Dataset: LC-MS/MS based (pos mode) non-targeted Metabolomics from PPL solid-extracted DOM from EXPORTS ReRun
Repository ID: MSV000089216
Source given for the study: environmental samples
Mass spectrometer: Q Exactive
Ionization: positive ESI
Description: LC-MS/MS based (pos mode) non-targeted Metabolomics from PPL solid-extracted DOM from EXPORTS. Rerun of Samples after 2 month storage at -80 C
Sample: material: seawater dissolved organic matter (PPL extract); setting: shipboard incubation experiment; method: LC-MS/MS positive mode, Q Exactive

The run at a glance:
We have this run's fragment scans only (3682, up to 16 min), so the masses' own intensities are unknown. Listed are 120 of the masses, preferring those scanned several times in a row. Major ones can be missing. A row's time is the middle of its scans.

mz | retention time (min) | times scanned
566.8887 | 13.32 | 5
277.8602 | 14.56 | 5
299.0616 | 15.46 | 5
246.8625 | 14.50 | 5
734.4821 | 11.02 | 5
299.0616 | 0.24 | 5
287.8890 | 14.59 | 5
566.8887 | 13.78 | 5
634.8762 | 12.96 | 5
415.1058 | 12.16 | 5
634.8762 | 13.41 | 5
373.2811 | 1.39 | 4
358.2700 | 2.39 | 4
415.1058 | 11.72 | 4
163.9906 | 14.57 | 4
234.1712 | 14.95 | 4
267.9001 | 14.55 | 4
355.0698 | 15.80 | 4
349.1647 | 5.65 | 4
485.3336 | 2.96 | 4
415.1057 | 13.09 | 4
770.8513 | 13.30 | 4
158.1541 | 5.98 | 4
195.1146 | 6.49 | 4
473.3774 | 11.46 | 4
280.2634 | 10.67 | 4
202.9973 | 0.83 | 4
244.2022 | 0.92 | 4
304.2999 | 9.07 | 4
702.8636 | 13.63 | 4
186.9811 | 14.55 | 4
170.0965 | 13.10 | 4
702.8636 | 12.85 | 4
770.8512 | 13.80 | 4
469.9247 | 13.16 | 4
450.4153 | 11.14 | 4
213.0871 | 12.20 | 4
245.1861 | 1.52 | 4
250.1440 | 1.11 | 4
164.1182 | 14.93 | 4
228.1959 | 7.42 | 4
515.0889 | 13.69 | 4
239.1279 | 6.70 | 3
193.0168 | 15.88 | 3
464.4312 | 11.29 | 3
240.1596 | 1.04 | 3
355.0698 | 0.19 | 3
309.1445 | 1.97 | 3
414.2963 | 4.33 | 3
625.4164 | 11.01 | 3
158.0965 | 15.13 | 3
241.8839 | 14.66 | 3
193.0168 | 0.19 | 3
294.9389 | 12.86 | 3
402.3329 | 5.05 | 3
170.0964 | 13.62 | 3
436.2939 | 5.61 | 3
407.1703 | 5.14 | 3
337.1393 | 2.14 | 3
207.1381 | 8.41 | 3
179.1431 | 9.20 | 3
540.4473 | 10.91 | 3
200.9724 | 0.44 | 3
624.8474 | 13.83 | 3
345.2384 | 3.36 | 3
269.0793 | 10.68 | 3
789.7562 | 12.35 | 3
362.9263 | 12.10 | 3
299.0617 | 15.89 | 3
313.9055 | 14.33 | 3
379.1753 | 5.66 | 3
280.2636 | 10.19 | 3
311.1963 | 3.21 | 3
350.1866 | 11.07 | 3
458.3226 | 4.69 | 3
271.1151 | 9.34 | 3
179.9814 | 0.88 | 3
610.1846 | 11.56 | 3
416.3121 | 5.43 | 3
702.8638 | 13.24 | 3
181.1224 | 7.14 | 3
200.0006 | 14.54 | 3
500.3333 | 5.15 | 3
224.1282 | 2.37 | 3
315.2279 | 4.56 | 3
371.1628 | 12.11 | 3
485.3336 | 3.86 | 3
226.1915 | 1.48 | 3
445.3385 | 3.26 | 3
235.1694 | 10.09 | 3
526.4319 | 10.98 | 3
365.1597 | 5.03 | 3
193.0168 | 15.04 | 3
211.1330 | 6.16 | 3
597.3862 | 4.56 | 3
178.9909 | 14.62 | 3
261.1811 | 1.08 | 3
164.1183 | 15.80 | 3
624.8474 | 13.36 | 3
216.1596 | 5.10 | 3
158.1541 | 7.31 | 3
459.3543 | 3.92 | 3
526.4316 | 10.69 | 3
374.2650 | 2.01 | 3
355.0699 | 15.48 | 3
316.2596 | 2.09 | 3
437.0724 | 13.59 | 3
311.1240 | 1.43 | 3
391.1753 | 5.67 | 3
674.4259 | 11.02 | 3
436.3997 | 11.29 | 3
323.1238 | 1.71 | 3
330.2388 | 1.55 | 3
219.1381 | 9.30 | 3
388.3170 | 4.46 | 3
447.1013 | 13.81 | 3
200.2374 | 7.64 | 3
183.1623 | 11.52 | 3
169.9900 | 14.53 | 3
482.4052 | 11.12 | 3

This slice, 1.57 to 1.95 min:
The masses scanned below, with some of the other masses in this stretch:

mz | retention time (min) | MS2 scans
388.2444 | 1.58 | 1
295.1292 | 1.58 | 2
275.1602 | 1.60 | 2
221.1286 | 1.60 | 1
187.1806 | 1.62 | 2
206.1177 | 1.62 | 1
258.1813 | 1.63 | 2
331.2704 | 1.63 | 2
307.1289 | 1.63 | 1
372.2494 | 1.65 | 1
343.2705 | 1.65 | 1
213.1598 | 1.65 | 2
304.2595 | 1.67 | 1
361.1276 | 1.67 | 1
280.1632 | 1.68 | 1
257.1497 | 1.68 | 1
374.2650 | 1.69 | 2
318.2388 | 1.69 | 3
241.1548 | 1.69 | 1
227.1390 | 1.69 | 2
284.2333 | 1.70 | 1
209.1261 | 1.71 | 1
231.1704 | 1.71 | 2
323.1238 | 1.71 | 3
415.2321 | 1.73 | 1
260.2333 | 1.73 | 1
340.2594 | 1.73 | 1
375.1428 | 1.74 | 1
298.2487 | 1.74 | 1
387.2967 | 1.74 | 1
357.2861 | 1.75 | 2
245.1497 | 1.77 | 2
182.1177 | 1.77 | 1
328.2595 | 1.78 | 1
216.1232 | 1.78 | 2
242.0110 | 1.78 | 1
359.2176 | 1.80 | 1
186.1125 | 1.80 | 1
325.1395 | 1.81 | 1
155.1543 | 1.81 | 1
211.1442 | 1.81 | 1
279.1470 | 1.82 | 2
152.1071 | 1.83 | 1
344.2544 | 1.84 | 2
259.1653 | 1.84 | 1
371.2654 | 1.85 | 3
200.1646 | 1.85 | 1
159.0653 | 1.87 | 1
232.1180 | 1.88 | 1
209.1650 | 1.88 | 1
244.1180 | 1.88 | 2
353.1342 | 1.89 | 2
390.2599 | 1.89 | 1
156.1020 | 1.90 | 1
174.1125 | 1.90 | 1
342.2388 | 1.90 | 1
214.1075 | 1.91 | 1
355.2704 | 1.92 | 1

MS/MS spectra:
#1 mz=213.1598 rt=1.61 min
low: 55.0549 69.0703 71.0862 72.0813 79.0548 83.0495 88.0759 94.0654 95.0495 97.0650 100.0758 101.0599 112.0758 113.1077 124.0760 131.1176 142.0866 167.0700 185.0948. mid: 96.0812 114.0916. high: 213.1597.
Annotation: Composition C11H21N2O2+; not identified further. (p = 1.00).
Fragment ions:
- 55.0549: C4H7+
- 69.0703: C5H9+
- 71.0862: C5H11+
- 72.0813: C4H10N+
- 79.0548: C6H7+
- 83.0495: C5H7O+
- 88.0759: C4H10NO+
- 94.0654: C6H8N+
- 95.0495: C6H7O+
- 96.0812: C6H10N+
- 97.0650: C6H9O+
- 100.0758: C5H10NO+
- 101.0599: C5H9O2+
- 112.0758: C6H10NO+
- 113.1077: C6H13N2+
- 114.0916: C6H12NO+ (loss of C5H9NO)
- 124.0760: C7H10NO+ (loss of C4H11NO)
- 131.1176: C6H15N2O+ (loss of C5H6O)
- 142.0866: C7H12NO2+ (loss of C4H9N)
- 213.1597: C11H21N2O2+ (precursor)

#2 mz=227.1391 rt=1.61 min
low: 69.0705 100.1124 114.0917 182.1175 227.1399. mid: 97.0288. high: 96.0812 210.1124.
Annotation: Composition C11H19N2O3+; not identified further. (p = 0.99).
Fragment ions:
- 96.0812: C6H10N+
- 97.0288: C5H5O2+
- 100.1124: C6H14N+
- 114.0917: C6H12NO+
- 182.1175: C10H16NO2+ (loss of CH3NO)
- 210.1124: C11H16NO3+ (loss of NH3)
- 227.1399: C11H19N2O3+ (precursor)

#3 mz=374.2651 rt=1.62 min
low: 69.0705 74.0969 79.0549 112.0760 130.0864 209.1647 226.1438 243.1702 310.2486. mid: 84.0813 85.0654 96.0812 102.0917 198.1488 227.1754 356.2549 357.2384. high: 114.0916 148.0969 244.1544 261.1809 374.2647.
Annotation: Likely formula C18H35N3O5 ([M+H]+, ion C18H36N3O5+). (p = 0.99).
Fragment ions:
- 69.0705: C5H9+
- 74.0969: C4H12N+
- 79.0549: C6H7+
- 84.0813: C5H10N+
- 85.0654: C5H9O+
- 96.0812: C6H10N+
- 102.0917: C5H12NO+
- 112.0760: C6H10NO+
- 114.0916: C6H12NO+
- 130.0864: C6H12NO2+
- 148.0969: C6H14NO3+
- 198.1488: C11H20NO2+
- 209.1647: C12H21N2O+
- 226.1438: C12H20NO3+
- 227.1754: C12H23N2O2+
- 243.1702: C12H23N2O3+
- 244.1544: C12H22NO4+
- 261.1809: C12H25N2O4+
- 356.2549: C18H34N3O4+ (loss of H2O)
- 374.2647: C18H36N3O5+ (precursor)
Structure candidates for C18H35N3O5 [M+H]+, most likely first:
- NCCCCCC(=O)NCCCCCC(=O)NCCCCC(O)C(=O)O (in silico) 14%
- something else 86%

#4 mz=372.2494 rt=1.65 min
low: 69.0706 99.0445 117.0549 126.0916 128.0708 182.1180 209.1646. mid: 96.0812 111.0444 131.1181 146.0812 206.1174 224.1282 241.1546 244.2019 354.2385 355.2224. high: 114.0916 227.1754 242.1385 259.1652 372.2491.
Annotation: Likely formula C18H33N3O5 ([M+H]+, ion C18H34N3O5+). (p = 0.91).
Fragment ions:
- 69.0706: C5H9+
- 96.0812: C6H10N+
- 99.0445: C5H7O2+
- 111.0444: C6H7O2+
- 114.0916: C6H12NO+
- 117.0549: C5H9O3+
- 126.0916: C7H12NO+
- 128.0708: C6H10NO2+
- 131.1181: C6H15N2O+
- 146.0812: C6H12NO3+
- 182.1180: C10H16NO2+
- 209.1646: C12H21N2O+
- 224.1282: C12H18NO3+
- 227.1754: C12H23N2O2+
- 241.1546: C12H21N2O3+
- 242.1385: C12H20NO4+
- 244.2019: C12H26N3O2+
- 259.1652: C12H23N2O4+
- 372.2491: C18H34N3O5+ (precursor)

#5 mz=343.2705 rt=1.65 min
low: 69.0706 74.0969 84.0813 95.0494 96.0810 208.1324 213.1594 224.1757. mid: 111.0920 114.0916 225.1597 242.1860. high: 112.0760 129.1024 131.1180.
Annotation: Fragments with one fitting formula: 131.1180 C6H15N2O+, 129.1024 C6H13N2O+, 114.0916 C6H12NO+, 112.0760 C6H10NO+, 111.0920 C6H11N2+, 96.0810 C6H10N+. Tentative formulas, best first: C17H35N4O3+, score 0.38.

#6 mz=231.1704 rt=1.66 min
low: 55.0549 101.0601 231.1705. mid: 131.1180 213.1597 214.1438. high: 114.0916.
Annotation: Composition C11H23N2O3+; not identified further. (p = 0.96).
Fragment ions:
- 55.0549: C4H7+
- 114.0916: C6H12NO+
- 131.1180: C6H15N2O+
- 213.1597: C11H21N2O2+ (loss of H2O)
- 214.1438: C11H20NO3+ (loss of NH3)
- 231.1705: C11H23N2O3+ (precursor)

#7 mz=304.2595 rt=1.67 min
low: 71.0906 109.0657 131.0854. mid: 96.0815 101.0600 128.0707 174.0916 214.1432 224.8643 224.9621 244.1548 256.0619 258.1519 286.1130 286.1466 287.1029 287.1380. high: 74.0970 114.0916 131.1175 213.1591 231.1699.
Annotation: Fragments with one fitting formula: 114.0916 C6H12NO+, 101.0600 C5H9O2+, 96.0815 C6H10N+, 74.0970 C4H12N+.

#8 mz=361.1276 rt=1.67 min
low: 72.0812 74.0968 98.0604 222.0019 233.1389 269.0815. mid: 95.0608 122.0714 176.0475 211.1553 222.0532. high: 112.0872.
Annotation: Fragments with one fitting formula: 122.0714 C6H8N3+, 112.0872 C5H10N3+, 98.0604 C5H8NO+, 95.0608 C5H7N2+, 74.0968 C4H12N+, 72.0812 C4H10N+.

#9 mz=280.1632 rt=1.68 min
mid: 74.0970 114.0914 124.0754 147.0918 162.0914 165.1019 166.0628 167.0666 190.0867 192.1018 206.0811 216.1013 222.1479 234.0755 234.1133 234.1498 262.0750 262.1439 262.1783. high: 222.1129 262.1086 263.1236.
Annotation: Fragments with one fitting formula: 114.0914 C6H12NO+, 74.0970 C4H12N+.

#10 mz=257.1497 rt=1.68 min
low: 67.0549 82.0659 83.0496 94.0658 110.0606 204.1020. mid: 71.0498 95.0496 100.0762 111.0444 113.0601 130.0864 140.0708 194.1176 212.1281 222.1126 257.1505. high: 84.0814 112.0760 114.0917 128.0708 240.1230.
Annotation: Composition C12H21N2O4+; not identified further. (p = 0.99).
Fragment ions:
- 67.0549: C5H7+
- 71.0498: C4H7O+
- 84.0814: C5H10N+
- 95.0496: C6H7O+
- 100.0762: C5H10NO+
- 111.0444: C6H7O2+
- 112.0760: C6H10NO+
- 113.0601: C6H9O2+
- 114.0917: C6H12NO+
- 128.0708: C6H10NO2+
- 130.0864: C6H12NO2+
- 140.0708: C7H10NO2+
- 194.1176: C11H16NO2+ (loss of CH5NO2)
- 204.1020: C12H14NO2+ (loss of 2 H2O + NH3)
- 212.1281: C11H18NO3+ (loss of CH3NO)
- 222.1126: C12H16NO3+ (loss of H2O + NH3)
- 240.1230: C12H18NO4+ (loss of NH3)
- 257.1505: C12H21N2O4+ (precursor)

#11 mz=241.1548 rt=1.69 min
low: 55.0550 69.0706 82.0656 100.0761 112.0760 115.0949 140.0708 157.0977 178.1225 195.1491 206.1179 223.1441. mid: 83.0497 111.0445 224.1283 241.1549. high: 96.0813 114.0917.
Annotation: Composition C12H21N2O3+; not identified further. (p = 1.00).
Fragment ions:
- 69.0706: C5H9+
- 83.0497: C5H7O+
- 96.0813: C6H10N+
- 100.0761: C5H10NO+
- 111.0445: C6H7O2+
- 112.0760: C6H10NO+
- 114.0917: C6H12NO+
- 140.0708: C7H10NO2+
- 157.0977: C7H13N2O2+ (loss of C5H8O)
- 195.1491: C11H19N2O+ (loss of CH2O2)
- 206.1179: C12H16NO2+ (loss of H2O + NH3)
- 223.1441: C12H19N2O2+ (loss of H2O)
- 224.1283: C12H18NO3+ (loss of NH3)
- 241.1549: C12H21N2O3+ (precursor)

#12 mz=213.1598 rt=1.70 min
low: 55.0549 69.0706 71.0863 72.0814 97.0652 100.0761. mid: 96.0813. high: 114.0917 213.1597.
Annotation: Composition C11H21N2O2+; not identified further. (p = 0.99).
Fragment ions:
- 69.0706: C5H9+
- 71.0863: C5H11+
- 72.0814: C4H10N+
- 96.0813: C6H10N+
- 97.0652: C6H9O+
- 100.0761: C5H10NO+
- 114.0917: C6H12NO+ (loss of C5H9NO)
- 213.1597: C11H21N2O2+ (precursor)

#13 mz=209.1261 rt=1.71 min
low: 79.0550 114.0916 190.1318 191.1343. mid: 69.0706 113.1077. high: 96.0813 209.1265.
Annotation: Likely formula C9H18N2O2 ([M+Na]+, ion C9H18N2NaO2+). This ion alone may not settle the call. (p = 0.89).
Fragment ions:
- 69.0706: C5H9+
- 79.0550: C6H7+
- 96.0813: C6H10N+
- 113.1077: C6H13N2+ (loss of C3H5NaO2)
- 209.1265: C9H18N2NaO2+ (precursor)

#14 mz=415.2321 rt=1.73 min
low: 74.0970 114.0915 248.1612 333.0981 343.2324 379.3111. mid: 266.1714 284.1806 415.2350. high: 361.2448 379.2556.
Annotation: Mass differences fit HCl to 379.2556. Fragments with one fitting formula: 114.0915 C6H12NO+.

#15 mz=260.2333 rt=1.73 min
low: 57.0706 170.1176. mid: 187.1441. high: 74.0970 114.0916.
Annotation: Fragments with one fitting formula: 114.0916 C6H12NO+, 74.0970 C4H12N+. Tentative formulas, best first: C13H30N3O2+, score 0.42.

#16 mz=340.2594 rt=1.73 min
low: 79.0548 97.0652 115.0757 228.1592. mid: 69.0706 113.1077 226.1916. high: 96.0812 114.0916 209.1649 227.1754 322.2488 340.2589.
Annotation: Composition C18H34N3O3+; not identified further. (p = 0.99). Class: Lactams.
Fragment ions:
- 69.0706: C5H9+
- 79.0548: C6H7+
- 96.0812: C6H10N+
- 97.0652: C6H9O+
- 113.1077: C6H13N2+
- 114.0916: C6H12NO+
- 209.1649: C12H21N2O+
- 226.1916: C12H24N3O+
- 227.1754: C12H23N2O2+
- 228.1592: C12H22NO3+
- 340.2589: C18H34N3O3+ (precursor)

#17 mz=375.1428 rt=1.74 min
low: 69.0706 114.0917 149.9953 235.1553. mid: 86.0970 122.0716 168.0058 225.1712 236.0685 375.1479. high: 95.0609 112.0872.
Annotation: Fragments with one fitting formula: 122.0716 C6H8N3+, 114.0917 C6H12NO+, 112.0872 C5H10N3+, 95.0609 C5H7N2+, 86.0970 C5H12N+, 69.0706 C5H9+.

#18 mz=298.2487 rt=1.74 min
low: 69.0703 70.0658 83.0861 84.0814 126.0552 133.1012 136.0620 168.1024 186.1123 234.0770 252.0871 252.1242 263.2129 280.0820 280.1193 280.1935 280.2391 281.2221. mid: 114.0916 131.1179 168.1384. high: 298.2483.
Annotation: Best ion formula, uncertain: C16H32N3O2+. (p = 0.56).
Fragment ions:
- 69.0703: C5H9+
- 70.0658: C4H8N+
- 83.0861: C6H11+
- 84.0814: C5H10N+
- 114.0916: C6H12NO+
- 126.0552: C6H8NO2+
- 131.1179: C6H15N2O+
- 133.1012: C10H13+
- 168.1024: C9H14NO2+
- 168.1384: C10H18NO+
- 263.2129: C16H27N2O+ (loss of H2O + NH3)
- 280.2391: C16H30N3O+ (loss of H2O)
- 298.2483: C16H32N3O2+ (precursor)

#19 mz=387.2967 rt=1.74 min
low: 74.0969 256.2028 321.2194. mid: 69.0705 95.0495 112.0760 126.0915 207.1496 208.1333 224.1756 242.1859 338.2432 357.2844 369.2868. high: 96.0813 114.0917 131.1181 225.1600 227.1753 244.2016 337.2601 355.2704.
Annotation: Best ion formula, uncertain: C19H39N4O4+. (p = 0.72).
Fragment ions:
- 69.0705: C5H9+
- 74.0969: C4H12N+
- 95.0495: C6H7O+
- 96.0813: C6H10N+
- 112.0760: C6H10NO+
- 114.0917: C6H12NO+
- 126.0915: C7H12NO+
- 131.1181: C6H15N2O+
- 207.1496: C12H19N2O+
- 208.1333: C12H18NO2+
- 224.1756: C12H22N3O+
- 225.1600: C12H21N2O2+
- 227.1753: C12H23N2O2+
- 256.2028: C13H26N3O2+
- 337.2601: C18H33N4O2+
- 355.2704: C18H35N4O3+ (loss of CH4O)
- 369.2868: C19H37N4O3+ (loss of H2O)

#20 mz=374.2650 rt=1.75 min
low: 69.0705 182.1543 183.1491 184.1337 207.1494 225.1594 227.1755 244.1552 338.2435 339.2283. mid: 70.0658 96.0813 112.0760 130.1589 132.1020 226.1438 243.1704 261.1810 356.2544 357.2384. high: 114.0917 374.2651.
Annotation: Likely formula C18H35N3O5 ([M+H]+, ion C18H36N3O5+). (p = 0.98).
Fragment ions:
- 69.0705: C5H9+
- 70.0658: C4H8N+
- 96.0813: C6H10N+
- 112.0760: C6H10NO+
- 114.0917: C6H12NO+
- 130.1589: C8H20N+
- 132.1020: C6H14NO2+
- 183.1491: C10H19N2O+
- 184.1337: C10H18NO2+
- 226.1438: C12H20NO3+
- 243.1704: C12H23N2O3+
- 244.1552: C12H22NO4+
- 261.1810: C12H25N2O4+
- 339.2283: C18H31N2O4+ (loss of H2O + NH3)
- 374.2651: C18H36N3O5+ (precursor)

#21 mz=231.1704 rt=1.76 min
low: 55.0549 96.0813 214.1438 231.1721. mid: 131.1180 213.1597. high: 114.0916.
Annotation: Composition C11H23N2O3+; not identified further. (p = 0.96).
Fragment ions:
- 55.0549: C4H7+
- 114.0916: C6H12NO+
- 131.1180: C6H15N2O+
- 213.1597: C11H21N2O2+ (loss of H2O)
- 214.1438: C11H20NO3+ (loss of NH3)
- 231.1721: C11H23N2O3+ (precursor)

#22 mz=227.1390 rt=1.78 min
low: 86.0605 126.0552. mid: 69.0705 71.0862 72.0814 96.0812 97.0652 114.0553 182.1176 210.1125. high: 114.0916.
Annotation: Composition C11H19N2O3+; not identified further. (p = 1.00).
Fragment ions:
- 69.0705: C5H9+
- 71.0862: C5H11+
- 72.0814: C4H10N+
- 86.0605: C4H8NO+
- 96.0812: C6H10N+
- 97.0652: C6H9O+
- 114.0553: C5H8NO2+
- 114.0916: C6H12NO+
- 126.0552: C6H8NO2+
- 182.1176: C10H16NO2+ (loss of CH3NO)
- 210.1125: C11H16NO3+ (loss of NH3)

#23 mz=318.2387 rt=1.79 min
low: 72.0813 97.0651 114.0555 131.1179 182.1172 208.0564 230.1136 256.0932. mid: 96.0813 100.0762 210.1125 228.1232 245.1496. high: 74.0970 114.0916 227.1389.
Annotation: Likely formula C15H28N2O4 ([M+NH4]+, ion C15H32N3O4+). (p = 0.86).
Fragment ions:
- 74.0970: C4H12N+
- 96.0813: C6H10N+
- 100.0762: C5H10NO+
- 114.0555: C5H8NO2+
- 114.0916: C6H12NO+
- 131.1179: C6H15N2O+
- 245.1496: C11H21N2O4+ (loss of C4H11N)

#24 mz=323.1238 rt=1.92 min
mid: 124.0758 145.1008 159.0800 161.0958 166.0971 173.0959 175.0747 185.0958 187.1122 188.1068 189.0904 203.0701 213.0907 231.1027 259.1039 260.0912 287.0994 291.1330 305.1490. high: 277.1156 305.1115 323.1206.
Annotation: Fragments with one fitting formula: 124.0758 C7H10NO+.

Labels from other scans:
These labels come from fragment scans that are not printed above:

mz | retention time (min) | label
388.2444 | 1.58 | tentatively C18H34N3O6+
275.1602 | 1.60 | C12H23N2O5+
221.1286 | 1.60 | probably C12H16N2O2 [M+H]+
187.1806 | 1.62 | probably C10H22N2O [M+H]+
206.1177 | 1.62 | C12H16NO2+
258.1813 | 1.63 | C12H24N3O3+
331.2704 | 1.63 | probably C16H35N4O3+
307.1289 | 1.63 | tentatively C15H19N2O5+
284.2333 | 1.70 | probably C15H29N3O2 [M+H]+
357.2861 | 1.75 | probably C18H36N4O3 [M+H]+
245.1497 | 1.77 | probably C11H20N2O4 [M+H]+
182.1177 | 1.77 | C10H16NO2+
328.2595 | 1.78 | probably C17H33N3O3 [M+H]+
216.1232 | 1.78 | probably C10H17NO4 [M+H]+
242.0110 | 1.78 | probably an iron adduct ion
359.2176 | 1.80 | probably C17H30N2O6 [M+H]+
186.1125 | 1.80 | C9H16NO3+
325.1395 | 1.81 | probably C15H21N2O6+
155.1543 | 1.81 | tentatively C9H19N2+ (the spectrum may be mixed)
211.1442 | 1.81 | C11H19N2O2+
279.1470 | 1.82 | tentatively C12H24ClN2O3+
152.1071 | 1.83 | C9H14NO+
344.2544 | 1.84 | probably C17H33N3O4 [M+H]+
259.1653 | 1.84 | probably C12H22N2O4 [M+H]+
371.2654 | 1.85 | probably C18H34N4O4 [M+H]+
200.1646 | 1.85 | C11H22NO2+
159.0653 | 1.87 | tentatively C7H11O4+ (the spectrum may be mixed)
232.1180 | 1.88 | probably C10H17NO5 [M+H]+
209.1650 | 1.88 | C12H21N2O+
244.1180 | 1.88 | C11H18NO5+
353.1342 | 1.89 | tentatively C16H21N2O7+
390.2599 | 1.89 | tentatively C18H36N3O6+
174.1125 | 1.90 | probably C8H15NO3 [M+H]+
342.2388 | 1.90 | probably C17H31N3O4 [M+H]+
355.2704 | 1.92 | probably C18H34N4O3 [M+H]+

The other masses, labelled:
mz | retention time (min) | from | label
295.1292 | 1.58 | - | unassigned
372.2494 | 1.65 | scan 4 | probably C18H33N3O5 [M+H]+
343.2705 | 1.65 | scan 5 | unassigned
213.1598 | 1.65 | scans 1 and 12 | C11H21N2O2+
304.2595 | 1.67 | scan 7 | unassigned
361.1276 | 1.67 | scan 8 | unassigned
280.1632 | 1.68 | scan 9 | unassigned
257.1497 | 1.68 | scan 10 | C12H21N2O4+
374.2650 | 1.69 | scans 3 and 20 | probably C18H35N3O5 [M+H]+
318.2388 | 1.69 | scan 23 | probably C15H28N2O4 [M+NH4]+
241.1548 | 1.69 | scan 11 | C12H21N2O3+
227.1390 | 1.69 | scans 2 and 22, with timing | probably [M+H-H2O]+ of the molecule that gives 245.1497 (C11H20N2O4)
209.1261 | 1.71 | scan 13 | probably C9H18N2O2 [M+Na]+
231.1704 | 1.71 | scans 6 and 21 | C11H23N2O3+
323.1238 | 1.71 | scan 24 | unassigned
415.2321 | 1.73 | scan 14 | unassigned
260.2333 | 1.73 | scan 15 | unassigned
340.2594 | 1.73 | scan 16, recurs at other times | C18H34N3O3+ (perhaps background, or a peak's tail)
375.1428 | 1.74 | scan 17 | unassigned
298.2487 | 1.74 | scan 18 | tentatively C16H32N3O2+
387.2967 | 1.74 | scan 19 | tentatively C19H39N4O4+
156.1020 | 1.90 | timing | probably [M+H-H2O]+ of the molecule that gives 174.1125 (C8H15NO3)
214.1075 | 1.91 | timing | probably [M+H-H2O]+ of the molecule that gives 232.1180 (C10H17NO5)

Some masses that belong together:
- At 1.77 min, 2 masses probably come from one molecule, C11H20N2O4: 245.1497 [M+H]+ and 227.1390 [M+H-H2O]+.
- At 1.88 min, 2 masses probably come from one molecule, C10H17NO5: 232.1180 [M+H]+ and 214.1075 [M+H-H2O]+.
- At 1.90 min, 2 masses probably come from one molecule, C8H15NO3: 174.1125 [M+H]+ and 156.1020 [M+H-H2O]+.